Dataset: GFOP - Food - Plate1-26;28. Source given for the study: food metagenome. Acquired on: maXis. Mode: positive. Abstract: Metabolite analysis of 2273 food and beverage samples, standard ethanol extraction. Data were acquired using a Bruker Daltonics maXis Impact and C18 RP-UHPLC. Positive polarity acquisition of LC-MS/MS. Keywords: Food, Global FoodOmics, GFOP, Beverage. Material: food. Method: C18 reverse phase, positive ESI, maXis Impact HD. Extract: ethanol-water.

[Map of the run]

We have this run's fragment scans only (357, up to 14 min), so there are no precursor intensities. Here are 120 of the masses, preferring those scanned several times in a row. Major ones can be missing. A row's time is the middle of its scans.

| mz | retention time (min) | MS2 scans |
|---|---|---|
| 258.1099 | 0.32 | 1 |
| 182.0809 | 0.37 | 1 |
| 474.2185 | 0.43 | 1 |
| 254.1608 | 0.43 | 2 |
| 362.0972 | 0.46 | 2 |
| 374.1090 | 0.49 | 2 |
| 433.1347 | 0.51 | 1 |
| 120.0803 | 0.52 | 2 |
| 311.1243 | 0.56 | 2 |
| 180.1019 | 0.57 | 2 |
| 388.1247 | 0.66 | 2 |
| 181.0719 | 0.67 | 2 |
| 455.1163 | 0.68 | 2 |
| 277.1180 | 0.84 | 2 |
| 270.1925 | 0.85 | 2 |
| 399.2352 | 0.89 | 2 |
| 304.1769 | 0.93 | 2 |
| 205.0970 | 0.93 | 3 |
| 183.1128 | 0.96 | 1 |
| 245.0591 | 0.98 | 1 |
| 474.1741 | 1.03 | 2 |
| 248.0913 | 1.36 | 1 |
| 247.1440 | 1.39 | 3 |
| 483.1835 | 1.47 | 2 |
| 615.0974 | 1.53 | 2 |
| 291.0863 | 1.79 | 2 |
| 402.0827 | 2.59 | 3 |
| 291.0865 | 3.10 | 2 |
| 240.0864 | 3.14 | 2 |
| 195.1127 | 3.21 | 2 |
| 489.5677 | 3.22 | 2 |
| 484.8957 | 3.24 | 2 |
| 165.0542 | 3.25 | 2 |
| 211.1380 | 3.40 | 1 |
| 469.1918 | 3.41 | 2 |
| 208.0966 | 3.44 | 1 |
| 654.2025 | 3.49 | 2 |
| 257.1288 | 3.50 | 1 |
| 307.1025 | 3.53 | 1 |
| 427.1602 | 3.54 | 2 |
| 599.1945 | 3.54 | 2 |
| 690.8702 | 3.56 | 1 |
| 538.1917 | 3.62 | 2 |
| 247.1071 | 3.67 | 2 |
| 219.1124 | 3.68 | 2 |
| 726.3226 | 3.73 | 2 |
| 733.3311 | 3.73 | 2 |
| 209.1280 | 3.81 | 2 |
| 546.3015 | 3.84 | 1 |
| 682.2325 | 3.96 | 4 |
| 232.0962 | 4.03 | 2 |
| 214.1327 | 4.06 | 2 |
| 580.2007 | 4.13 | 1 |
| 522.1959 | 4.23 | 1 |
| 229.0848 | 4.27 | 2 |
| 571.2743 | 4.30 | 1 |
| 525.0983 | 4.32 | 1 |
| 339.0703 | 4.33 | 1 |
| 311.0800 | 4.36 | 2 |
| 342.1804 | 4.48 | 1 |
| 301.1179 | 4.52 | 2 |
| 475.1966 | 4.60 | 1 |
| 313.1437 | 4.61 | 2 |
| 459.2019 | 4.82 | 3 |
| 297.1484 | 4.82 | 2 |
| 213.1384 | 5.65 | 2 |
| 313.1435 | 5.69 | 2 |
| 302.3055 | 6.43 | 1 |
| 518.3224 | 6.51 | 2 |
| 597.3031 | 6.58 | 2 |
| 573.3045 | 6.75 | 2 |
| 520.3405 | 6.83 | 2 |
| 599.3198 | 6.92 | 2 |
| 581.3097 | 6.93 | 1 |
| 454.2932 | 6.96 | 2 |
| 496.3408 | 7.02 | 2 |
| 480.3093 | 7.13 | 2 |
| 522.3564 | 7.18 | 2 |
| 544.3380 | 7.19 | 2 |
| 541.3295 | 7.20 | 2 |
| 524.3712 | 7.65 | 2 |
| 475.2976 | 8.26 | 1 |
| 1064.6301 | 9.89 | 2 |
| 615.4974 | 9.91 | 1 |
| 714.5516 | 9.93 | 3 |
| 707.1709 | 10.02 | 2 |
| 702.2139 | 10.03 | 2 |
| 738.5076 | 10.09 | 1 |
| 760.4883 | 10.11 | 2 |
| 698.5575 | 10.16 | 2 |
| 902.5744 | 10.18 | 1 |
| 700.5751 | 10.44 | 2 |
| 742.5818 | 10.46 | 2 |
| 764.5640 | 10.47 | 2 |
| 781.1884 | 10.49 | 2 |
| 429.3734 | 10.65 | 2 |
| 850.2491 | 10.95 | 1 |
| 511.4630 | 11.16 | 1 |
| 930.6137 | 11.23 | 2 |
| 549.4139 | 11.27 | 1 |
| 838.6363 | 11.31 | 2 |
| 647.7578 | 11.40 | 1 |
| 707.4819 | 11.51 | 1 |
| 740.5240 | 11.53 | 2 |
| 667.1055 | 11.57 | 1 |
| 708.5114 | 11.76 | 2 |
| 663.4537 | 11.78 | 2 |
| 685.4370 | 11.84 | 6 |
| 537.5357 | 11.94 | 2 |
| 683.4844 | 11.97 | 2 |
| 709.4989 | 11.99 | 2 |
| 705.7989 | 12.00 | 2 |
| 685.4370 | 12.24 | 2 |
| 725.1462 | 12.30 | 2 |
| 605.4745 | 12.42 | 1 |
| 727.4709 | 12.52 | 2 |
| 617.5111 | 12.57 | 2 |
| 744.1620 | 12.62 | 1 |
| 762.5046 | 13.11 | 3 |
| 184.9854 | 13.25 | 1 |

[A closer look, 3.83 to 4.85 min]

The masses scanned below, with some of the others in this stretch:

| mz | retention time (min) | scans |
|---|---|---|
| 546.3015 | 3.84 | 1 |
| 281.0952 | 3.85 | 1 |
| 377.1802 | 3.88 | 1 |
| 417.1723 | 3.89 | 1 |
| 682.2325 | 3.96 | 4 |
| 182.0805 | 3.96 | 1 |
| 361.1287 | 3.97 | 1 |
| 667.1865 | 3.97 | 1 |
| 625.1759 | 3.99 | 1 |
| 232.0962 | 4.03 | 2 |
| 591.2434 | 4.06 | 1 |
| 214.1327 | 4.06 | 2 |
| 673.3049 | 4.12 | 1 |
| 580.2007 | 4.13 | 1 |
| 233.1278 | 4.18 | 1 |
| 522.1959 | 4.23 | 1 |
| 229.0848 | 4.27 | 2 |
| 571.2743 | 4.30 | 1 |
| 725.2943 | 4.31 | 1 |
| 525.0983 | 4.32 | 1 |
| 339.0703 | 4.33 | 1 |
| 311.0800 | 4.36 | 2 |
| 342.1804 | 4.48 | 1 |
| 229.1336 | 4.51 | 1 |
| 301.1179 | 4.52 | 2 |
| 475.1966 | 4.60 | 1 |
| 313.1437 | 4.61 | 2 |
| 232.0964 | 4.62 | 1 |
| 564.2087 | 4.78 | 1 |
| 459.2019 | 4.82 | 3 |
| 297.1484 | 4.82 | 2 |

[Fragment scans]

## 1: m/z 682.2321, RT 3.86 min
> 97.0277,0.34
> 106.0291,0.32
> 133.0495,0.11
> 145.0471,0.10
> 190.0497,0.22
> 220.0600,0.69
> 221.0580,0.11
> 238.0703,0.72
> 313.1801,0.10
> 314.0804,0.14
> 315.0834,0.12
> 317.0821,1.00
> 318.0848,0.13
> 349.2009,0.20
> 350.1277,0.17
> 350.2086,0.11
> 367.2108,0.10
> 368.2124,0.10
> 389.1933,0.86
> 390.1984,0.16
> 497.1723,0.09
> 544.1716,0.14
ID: Ion formula probably C31H40NO16+. (p = 0.76). Likely class: Organooxygen compounds.
Fragment ions:
389.1933: C22H29O6+
367.2108: C20H31O6+
350.2086: C23H28NO2+
350.1277: C10H24NO12+
349.2009: C20H29O5+
315.0834: C17H15O6+
314.0804: C20H12NO3+
313.1801: C20H25O3+
238.0703: C11H12NO5+
221.0580: C15H9O2+
220.0600: C11H10NO4+
190.0497: C10H8NO3+
133.0495: C5H9O4+
106.0291: C6H4NO+
97.0277: C5H5O2+

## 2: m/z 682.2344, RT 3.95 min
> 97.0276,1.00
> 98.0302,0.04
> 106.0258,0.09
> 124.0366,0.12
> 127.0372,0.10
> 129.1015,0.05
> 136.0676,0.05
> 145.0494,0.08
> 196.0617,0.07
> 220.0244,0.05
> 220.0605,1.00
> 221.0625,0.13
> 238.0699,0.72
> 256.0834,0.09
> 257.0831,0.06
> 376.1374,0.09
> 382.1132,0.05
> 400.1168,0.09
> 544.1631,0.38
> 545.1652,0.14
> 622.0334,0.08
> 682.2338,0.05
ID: Ion C31H40NO16+, likely [M+H]+ of C31H39NO16; structure open. (p = 0.80).
Fragment ions:
682.2338: C31H40NO16+ precursor
544.1631: C23H30NO14+
382.1132: C17H20NO9+
376.1374: C19H22NO7+
238.0699: C11H12NO5+
220.0605: C11H10NO4+
220.0244: C10H6NO5+
145.0494: C6H9O4+
97.0276: C5H5O2+

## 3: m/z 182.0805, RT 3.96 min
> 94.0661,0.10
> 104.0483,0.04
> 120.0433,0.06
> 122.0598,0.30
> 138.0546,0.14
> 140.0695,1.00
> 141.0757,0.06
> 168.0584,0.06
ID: Ion C9H12NO3+, likely [M+H]+ of C9H11NO3; structure open. (p = 0.97). Likely class: Pyridines and derivatives.
Fragment ions:
140.0695: C7H10NO2+
138.0546: C7H8NO2+
122.0598: C7H8NO+
120.0433: C7H6NO+
104.0483: C7H6N+

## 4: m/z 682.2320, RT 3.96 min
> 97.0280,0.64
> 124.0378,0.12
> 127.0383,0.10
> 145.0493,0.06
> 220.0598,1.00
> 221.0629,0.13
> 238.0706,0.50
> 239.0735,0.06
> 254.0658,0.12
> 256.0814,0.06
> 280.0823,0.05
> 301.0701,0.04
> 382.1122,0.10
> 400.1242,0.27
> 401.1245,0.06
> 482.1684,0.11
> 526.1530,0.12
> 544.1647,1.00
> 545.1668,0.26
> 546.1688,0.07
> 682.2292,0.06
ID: Ion C31H40NO16+, likely [M+H]+ of C31H39NO16; structure open. (p = 0.82).
Fragment ions:
682.2292: C31H40NO16+ precursor
544.1647: C23H30NO14+
526.1530: C23H28NO13+
482.1684: C15H32NO16+
400.1242: C17H22NO10+
382.1122: C17H20NO9+
301.0701: C16H13O6+
280.0823: C13H14NO6+
256.0814: C11H14NO6+
254.0658: C11H12NO6+
238.0706: C11H12NO5+
220.0598: C11H10NO4+
145.0493: C6H9O4+
127.0383: C6H7O3+
124.0378: C6H6NO2+
97.0280: C5H5O2+

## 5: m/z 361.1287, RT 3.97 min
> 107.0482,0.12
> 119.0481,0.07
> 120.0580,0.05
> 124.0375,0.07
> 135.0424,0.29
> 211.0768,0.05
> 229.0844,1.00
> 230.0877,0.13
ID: Composition C19H21O7+; not identified further. (p = 0.94).
Fragment ions:
229.0844: C14H13O3+
119.0481: C8H7O+
107.0482: C7H7O+

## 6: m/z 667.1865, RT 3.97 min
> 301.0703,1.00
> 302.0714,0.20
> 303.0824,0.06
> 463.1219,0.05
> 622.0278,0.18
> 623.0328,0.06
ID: Composition C30H35O17+; not identified further. (p = 0.98). Likely class: Flavonoids.
Fragment ions:
463.1219: C22H23O11+
301.0703: C16H13O6+

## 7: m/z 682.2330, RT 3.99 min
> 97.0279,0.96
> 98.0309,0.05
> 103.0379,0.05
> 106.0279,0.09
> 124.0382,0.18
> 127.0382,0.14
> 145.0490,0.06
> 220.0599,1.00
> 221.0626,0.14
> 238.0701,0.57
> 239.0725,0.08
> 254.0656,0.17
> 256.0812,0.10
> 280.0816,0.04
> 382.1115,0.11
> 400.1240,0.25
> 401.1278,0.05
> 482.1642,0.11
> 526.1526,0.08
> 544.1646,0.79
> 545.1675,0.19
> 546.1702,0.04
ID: Ion C31H40NO16+, likely [M+H]+ of C31H39NO16; structure open. (p = 0.82).
Fragment ions:
544.1646: C23H30NO14+
526.1526: C23H28NO13+
482.1642: C22H28NO11+
400.1240: C17H22NO10+
382.1115: C17H20NO9+
280.0816: C13H14NO6+
256.0812: C11H14NO6+
254.0656: C11H12NO6+
238.0701: C11H12NO5+
220.0599: C11H10NO4+
145.0490: C6H9O4+
127.0382: C6H7O3+
124.0382: C6H6NO2+
106.0279: C6H4NO+
103.0379: C4H7O3+
97.0279: C5H5O2+

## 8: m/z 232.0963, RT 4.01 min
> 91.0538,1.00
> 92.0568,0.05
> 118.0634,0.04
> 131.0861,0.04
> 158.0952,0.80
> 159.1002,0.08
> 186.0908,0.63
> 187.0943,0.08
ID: Ion C13H14NO3+, likely [M+H]+ of C13H13NO3; structure open. (p = 0.86).
Fragment ions:
186.0908: C12H12NO+
158.0952: C11H12N+
131.0861: C10H11+
91.0538: C7H7+
Structure candidates for C13H13NO3 [M+H]+, most likely first:
O=C(O)C(Cc1ccccc1)N1CC=CC1=O (in silico): 9%
O=C(O)C1CCC(=O)N1C=Cc1ccccc1 (in silico): 4%
1-benzyl-3-oxa-8-azabicyclo[3.2.1]octane-2,4-dione, O=C1OC(=O)C2(Cc3ccccc3)CCC1N2: 4%
other: 83%

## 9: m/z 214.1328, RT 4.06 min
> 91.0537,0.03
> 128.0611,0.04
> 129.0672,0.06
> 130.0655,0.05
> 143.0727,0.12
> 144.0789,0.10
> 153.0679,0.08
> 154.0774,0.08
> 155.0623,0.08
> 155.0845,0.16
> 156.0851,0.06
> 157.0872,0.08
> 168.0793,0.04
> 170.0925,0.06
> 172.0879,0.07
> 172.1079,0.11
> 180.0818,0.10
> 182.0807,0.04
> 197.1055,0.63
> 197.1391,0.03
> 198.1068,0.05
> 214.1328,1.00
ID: Ion C13H16N3+, likely [M+H]+ of C13H15N3; structure open. This scan alone may not settle the call. (p = 0.78).
Fragment ions:
214.1328: C13H16N3+ precursor
197.1055: C13H13N2+
168.0793: C12H10N+
157.0872: C11H11N+•
155.0845: C12H11+
154.0774: C12H10+•
143.0727: C10H9N+•
130.0655: C9H8N+
91.0537: C7H7+

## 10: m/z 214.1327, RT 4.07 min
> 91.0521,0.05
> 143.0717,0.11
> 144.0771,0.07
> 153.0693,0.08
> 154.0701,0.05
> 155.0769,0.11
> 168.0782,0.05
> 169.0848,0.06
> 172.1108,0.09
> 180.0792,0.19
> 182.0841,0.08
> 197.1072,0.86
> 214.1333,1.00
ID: Ion C13H16N3+, likely [M+H]+ of C13H15N3; structure open. (p = 0.81).
Fragment ions:
214.1333: C13H16N3+ precursor
197.1072: C13H13N2+
172.1108: C12H14N+
153.0693: C12H9+
143.0717: C10H9N+•

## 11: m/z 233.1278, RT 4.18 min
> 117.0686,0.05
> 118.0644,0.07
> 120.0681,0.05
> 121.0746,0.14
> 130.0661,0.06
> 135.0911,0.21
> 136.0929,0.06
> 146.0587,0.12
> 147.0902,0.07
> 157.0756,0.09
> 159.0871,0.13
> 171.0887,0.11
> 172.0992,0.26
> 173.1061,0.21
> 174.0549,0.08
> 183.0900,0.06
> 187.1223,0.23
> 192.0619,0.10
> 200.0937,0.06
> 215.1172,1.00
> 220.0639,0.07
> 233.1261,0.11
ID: Ion C13H17N2O2+, likely [M+H]+ of C13H16N2O2; structure open. (p = 0.94).
Fragment ions:
233.1261: C13H17N2O2+ precursor
215.1172: C13H15N2O+
187.1223: C12H15N2+
183.0900: C12H11N2+
174.0549: C10H8NO2+
173.1061: C11H13N2+
172.0992: C11H12N2+•
157.0756: C10H9N2+
147.0902: C9H11N2+
146.0587: C9H8NO+
135.0911: C8H11N2+
121.0746: C7H9N2+
118.0644: C8H8N+
117.0686: C9H9+
Structure candidates for C13H16N2O2 [M+H]+, most likely first:
Cc1nc(C)c(Cc2ccc(CO)o2)nc1C (in silico): 12%
1-(furan-2-yl)-2-(3,5,6-trimethylpyrazin-2-yl)ethanol, Cc1nc(C)c(CC(O)c2ccco2)nc1C: 4%
other: 84%

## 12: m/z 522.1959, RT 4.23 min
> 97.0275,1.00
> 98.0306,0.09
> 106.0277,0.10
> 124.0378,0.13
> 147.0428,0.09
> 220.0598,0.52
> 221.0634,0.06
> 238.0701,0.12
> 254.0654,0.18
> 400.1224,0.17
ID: Ion C25H32NO11+, likely [M+H]+ of C25H31NO11; structure open. (p = 0.96). Likely class: Organooxygen compounds.
Fragment ions:
400.1224: C17H22NO10+
254.0654: C11H12NO6+
238.0701: C11H12NO5+
220.0598: C11H10NO4+
147.0428: C9H7O2+
124.0378: C6H6NO2+
106.0277: C6H4NO+
97.0275: C5H5O2+
Structure candidates for C25H31NO11 [M+H]+, most likely first:
O=C(OCC1(O)COC(OC2C(OCCc3ccccc3)OC(CO)C(O)C2O)C1O)c1cccnc1 (in silico): 17%
other: 83%

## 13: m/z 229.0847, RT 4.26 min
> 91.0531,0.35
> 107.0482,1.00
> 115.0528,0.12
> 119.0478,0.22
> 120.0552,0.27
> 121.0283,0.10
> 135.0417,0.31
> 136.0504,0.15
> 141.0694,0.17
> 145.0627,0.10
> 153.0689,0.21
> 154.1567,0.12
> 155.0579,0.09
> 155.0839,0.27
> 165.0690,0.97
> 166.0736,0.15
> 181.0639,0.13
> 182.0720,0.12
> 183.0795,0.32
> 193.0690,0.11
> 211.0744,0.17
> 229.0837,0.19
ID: Ion C14H13O3+, likely [M+H]+ of C14H12O3; structure open. (p = 0.99). Likely class: Stilbenes.
Fragment ions:
229.0837: C14H13O3+ precursor
211.0744: C14H11O2+
183.0795: C13H11O+
182.0720: C13H10O+•
181.0639: C13H9O+
165.0690: C13H9+
153.0689: C12H9+
141.0694: C11H9+
136.0504: C8H8O2+•
121.0283: C7H5O2+
119.0478: C8H7O+
115.0528: C9H7+
107.0482: C7H7O+
91.0531: C7H7+
Structure candidates for C14H12O3 [M+H]+, most likely first:
Resveratrol, Oc1ccc(C=Cc2cc(O)cc(O)c2)cc1: 29%
3-[(E)-2-(3-hydroxyphenyl)ethenyl]benzene-1,2-diol, Oc1cccc(C=Cc2cccc(O)c2O)c1: 8%
4-[(E)-2-(4-hydroxyphenyl)ethenyl]benzene-1,2-diol, Oc1ccc(C=Cc2ccc(O)c(O)c2)cc1: 7%
other: 56%

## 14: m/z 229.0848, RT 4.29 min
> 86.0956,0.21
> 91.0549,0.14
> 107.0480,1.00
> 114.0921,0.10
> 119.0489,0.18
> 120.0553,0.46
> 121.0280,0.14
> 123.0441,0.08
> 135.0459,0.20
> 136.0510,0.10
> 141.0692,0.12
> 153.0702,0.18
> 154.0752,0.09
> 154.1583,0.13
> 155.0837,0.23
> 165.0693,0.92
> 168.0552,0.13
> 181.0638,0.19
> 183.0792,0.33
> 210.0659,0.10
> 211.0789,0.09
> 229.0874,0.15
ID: Precursor loses CH2O2 to 183.0792, C2H2O3 to 155.0837. Low-mass fragments fit 141.0692 C11H9+, 123.0441 C7H7O2+, 91.0549 C7H7+, 86.0956 C5H12N+.

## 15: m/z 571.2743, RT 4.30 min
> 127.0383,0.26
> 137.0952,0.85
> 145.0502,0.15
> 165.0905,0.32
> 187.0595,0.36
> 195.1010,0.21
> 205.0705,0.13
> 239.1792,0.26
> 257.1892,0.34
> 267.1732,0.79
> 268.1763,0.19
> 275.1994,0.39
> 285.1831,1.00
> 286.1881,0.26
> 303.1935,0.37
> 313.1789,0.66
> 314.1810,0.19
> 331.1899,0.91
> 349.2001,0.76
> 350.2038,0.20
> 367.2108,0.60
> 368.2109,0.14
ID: Ion C28H43O12+, likely [M+H]+ of C28H42O12; structure open. (p = 0.95).
Fragment ions:
367.2108: C20H31O6+
349.2001: C20H29O5+
331.1899: C20H27O4+
313.1789: C20H25O3+
303.1935: C19H27O3+
285.1831: C19H25O2+
275.1994: C18H27O2+
267.1732: C19H23O+
257.1892: C18H25O+
239.1792: C18H23+
205.0705: C8H13O6+
195.1010: C11H15O3+
187.0595: C8H11O5+
165.0905: C10H13O2+
137.0952: C9H13O+
127.0383: C6H7O3+

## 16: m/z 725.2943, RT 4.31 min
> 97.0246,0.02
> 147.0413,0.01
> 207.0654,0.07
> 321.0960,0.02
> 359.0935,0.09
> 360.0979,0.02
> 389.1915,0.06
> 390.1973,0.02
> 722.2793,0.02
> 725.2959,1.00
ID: Ranked ion formulas (unconfirmed): C40H46NaO11+ 0.20.

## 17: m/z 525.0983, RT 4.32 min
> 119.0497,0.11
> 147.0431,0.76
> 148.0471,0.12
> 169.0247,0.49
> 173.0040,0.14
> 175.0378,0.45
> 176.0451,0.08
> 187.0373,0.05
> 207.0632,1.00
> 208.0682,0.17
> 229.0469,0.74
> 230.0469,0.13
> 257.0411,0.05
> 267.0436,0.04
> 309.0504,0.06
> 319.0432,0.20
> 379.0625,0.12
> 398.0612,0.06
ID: Ion C24H22NaO12+, likely [M+Na]+ of C24H22O12; structure open. (p = 0.96). Likely class: Cinnamic acids and derivatives.
Fragment ions:
309.0504: C19H10NaO3+
257.0411: C12H10NaO5+
229.0469: C11H10NaO4+
187.0373: C11H7O3+
175.0378: C10H7O3+
173.0040: C4H6NaO6+
169.0247: C9H6NaO2+
147.0431: C9H7O2+
119.0497: C8H7O+
Structure candidates for C24H22O12 [M+Na]+, most likely first:
COc1cc(C=CC(=O)OC(C(=O)O)C(OC(=O)C=Cc2ccc(O)cc2)C(=O)O)cc(OC)c1O (in silico): 17%
other: 83%

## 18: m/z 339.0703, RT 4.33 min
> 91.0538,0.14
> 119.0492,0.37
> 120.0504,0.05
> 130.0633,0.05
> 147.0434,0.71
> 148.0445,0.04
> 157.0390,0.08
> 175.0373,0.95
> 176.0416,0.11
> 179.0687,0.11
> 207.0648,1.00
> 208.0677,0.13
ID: Ion C15H15O9+, likely [M+H]+ of C15H14O9; structure open. (p = 0.96). Likely class: Cinnamic acids and derivatives.
Fragment ions:
207.0648: C11H11O4+
179.0687: C10H11O3+
175.0373: C10H7O3+
147.0434: C9H7O2+
119.0492: C8H7O+
91.0538: C7H7+
Structure candidates for C15H14O9 [M+H]+, most likely first:
COc1cc(C=CC(=O)OC(=CC(=O)O)C(=O)O)cc(OC)c1O: 46%
other: 54%

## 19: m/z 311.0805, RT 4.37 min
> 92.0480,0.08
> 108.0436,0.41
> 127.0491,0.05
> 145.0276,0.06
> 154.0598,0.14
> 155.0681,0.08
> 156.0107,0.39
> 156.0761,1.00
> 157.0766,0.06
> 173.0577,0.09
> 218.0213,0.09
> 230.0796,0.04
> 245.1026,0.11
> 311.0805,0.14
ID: Likely Sulfadimethoxine, COc1cc(NS(=O)(=O)c2ccc(N)cc2)nc(OC)n1 (C12H14N4O4S, [M+H]+). (p = 0.78). Likely class: Benzene and substituted derivatives.
Fragment ions:
311.0805: C12H15N4O4S+ precursor
245.1026: C12H13N4O2+
218.0213: C6H8N3O4S+ (piece *S(=O)(=O)Nc1cc(OC)nc(OC)n1)
156.0761: C6H10N3O2+ (piece *Nc1cc(OC)nc(OC)n1)
156.0107: C6H6NO2S+ (piece *S(=O)(=O)c1ccc(N)cc1)
154.0598: C6H8N3O2+ (piece *Nc1cc(OC)nc(OC)n1)
145.0276: C9H5O2+
127.0491: C5H7N2O2+
108.0436: C6H6NO+
Structure candidates for C12H14N4O4S [M+H]+, most likely first:
Sulfadimethoxine, COc1cc(NS(=O)(=O)c2ccc(N)cc2)nc(OC)n1: 78%
sulphamoprine, COc1cc(OC)nc(NS(=O)(=O)c2ccc(N)cc2)n1: 9%
Sulfadoxine, COc1ncnc(NS(=O)(=O)c2ccc(N)cc2)c1OC: 5%
other: 8%

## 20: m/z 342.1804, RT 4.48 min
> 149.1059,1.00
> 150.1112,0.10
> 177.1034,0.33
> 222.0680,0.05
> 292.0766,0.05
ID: Ion formula probably C19H24N3O3+. (p = 0.57).
Fragment ions:
149.1059: C9H13N2+

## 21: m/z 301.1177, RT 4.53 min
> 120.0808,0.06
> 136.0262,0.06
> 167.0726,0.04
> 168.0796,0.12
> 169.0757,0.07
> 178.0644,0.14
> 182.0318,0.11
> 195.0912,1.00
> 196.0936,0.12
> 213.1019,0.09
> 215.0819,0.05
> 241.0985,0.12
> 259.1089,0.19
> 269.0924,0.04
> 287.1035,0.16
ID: Ion C16H17N2O4+, likely [M+H]+ of C16H16N2O4; structure open. (p = 0.99). Likely class: Carboxylic acids and derivatives.
Fragment ions:
287.1035: C15H15N2O4+
269.0924: C15H13N2O3+
215.0819: C12H11N2O2+
213.1019: C13H13N2O+
195.0912: C13H11N2+
182.0318: C7H6N2O4+•
178.0644: C13H8N+
169.0757: C11H9N2+
168.0796: C12H10N+
120.0808: C8H10N+
Structure candidates for C16H16N2O4 [M+H]+, most likely first:
COC(=O)c1ccc(NC(Cc2ccccc2)C(=O)O)cn1 (in silico): 22%
other: 78%

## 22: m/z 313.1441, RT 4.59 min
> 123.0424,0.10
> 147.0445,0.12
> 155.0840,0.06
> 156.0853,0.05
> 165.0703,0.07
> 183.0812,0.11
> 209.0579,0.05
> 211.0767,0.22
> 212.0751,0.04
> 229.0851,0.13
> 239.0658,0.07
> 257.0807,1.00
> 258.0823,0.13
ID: Tentatively CC(C)=CCc1c(O)cc(C=Cc2ccc(O)c(O)c2)cc1O or a related isomer (C19H20O4, [M+H]+). (p = 0.52).
Fragment ions:
257.0807: C15H13O4+
229.0851: C14H13O3+
209.0579: C14H9O2+
165.0703: C13H9+
155.0840: C12H11+
147.0445: C9H7O2+
Structure candidates for C19H20O4 [M+H]+, most likely first:
CC(C)=CCc1c(O)cc(C=Cc2ccc(O)c(O)c2)cc1O: 24%
4'-Prenyloxyresveratrol, CC(C)=CCc1c(O)cc(C=Cc2ccc(O)cc2O)cc1O: 5%
CC(C)=CCc1c(O)cc(O)cc1C=Cc1ccc(O)c(O)c1: 4%
other: 67%

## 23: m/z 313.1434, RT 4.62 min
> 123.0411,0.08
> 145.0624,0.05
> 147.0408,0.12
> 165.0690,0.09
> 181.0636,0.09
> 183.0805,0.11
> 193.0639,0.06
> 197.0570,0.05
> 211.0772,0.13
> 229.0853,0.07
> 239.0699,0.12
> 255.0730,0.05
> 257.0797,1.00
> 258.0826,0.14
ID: Tentatively CC(C)=CCc1c(O)cc(C=Cc2ccc(O)c(O)c2)cc1O or a related isomer (C19H20O4, [M+H]+). (p = 0.52).
Fragment ions:
257.0797: C15H13O4+
239.0699: C15H11O3+
229.0853: C14H13O3+
193.0639: C14H9O+
183.0805: C13H11O+
181.0636: C13H9O+
165.0690: C13H9+
Structure candidates for C19H20O4 [M+H]+, most likely first:
CC(C)=CCc1c(O)cc(C=Cc2ccc(O)c(O)c2)cc1O: 24%
4'-Prenyloxyresveratrol, CC(C)=CCc1c(O)cc(C=Cc2ccc(O)cc2O)cc1O: 5%
CC(C)=CCc1c(O)cc(O)cc1C=Cc1ccc(O)c(O)c1: 4%
other: 67%

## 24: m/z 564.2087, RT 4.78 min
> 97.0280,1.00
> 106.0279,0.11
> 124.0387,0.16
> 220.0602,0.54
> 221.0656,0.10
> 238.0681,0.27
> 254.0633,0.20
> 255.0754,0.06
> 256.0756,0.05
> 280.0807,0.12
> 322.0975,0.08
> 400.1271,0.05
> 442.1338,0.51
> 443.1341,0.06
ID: Ion formula probably C27H34NO12+. (p = 0.62).
Fragment ions:
443.1341: C23H23O9+
442.1338: C19H24NO11+
322.0975: C8H20NO12+
280.0807: C13H14NO6+
256.0756: C18H10NO+
254.0633: C11H12NO6+
220.0602: C11H10NO4+
124.0387: C6H6NO2+
106.0279: C6H4NO+
97.0280: C5H5O2+

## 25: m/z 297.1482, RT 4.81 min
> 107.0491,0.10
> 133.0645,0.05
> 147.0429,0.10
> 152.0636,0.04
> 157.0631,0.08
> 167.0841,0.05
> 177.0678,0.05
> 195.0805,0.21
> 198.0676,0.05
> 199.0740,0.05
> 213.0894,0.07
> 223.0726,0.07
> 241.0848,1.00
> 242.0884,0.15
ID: Composition C19H21O3+; not identified further. (p = 1.00).
Fragment ions:
241.0848: C15H13O3+
213.0894: C14H13O2+
199.0740: C13H11O2+
195.0805: C14H11O+
167.0841: C13H11+
147.0429: C9H7O2+
133.0645: C9H9O+
107.0491: C7H7O+

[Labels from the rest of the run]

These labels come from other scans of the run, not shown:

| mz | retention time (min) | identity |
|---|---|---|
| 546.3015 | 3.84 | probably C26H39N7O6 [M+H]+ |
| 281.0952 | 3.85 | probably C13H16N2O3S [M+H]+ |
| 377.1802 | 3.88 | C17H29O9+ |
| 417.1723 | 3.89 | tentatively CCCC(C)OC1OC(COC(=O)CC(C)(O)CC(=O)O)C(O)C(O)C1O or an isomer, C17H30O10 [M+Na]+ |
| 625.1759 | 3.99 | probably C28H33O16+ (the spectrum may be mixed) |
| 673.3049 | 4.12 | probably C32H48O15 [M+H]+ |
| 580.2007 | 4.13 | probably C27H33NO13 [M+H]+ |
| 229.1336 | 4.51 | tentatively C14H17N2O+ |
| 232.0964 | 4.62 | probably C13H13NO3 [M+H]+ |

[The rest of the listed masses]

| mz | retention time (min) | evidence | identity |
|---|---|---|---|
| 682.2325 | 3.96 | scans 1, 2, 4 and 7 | probably C31H39NO16 [M+H]+ |
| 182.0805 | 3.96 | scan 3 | probably C9H11NO3 [M+H]+ |
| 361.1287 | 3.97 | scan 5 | C19H21O7+ |
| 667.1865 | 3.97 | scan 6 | C30H35O17+ |
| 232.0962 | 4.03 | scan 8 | probably C13H13NO3 [M+H]+ |
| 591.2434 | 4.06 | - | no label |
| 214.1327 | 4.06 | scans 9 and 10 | probably C13H15N3 [M+H]+ |
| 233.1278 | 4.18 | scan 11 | probably C13H16N2O2 [M+H]+ |
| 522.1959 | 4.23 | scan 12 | probably C25H31NO11 [M+H]+ |
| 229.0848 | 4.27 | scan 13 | probably C14H12O3 [M+H]+ |
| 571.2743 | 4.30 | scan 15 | probably C28H42O12 [M+H]+ |
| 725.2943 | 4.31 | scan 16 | no label |
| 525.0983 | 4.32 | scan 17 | probably C24H22O12 [M+Na]+ |
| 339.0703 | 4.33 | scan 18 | probably C15H14O9 [M+H]+ |
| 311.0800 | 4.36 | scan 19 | likely Sulfadimethoxine, C12H14N4O4S [M+H]+, often an added standard |
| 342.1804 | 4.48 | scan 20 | tentatively C19H24N3O3+ |
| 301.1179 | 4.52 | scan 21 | probably C16H16N2O4 [M+H]+ |
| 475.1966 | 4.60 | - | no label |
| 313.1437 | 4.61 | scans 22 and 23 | tentatively CC(C)=CCc1c(O)cc(C=Cc2ccc(O)c(O)c2)cc1O or an isomer, C19H20O4 [M+H]+ |
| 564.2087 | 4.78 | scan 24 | tentatively C27H34NO12+ |
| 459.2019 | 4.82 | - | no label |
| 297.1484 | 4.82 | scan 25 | C19H21O3+ |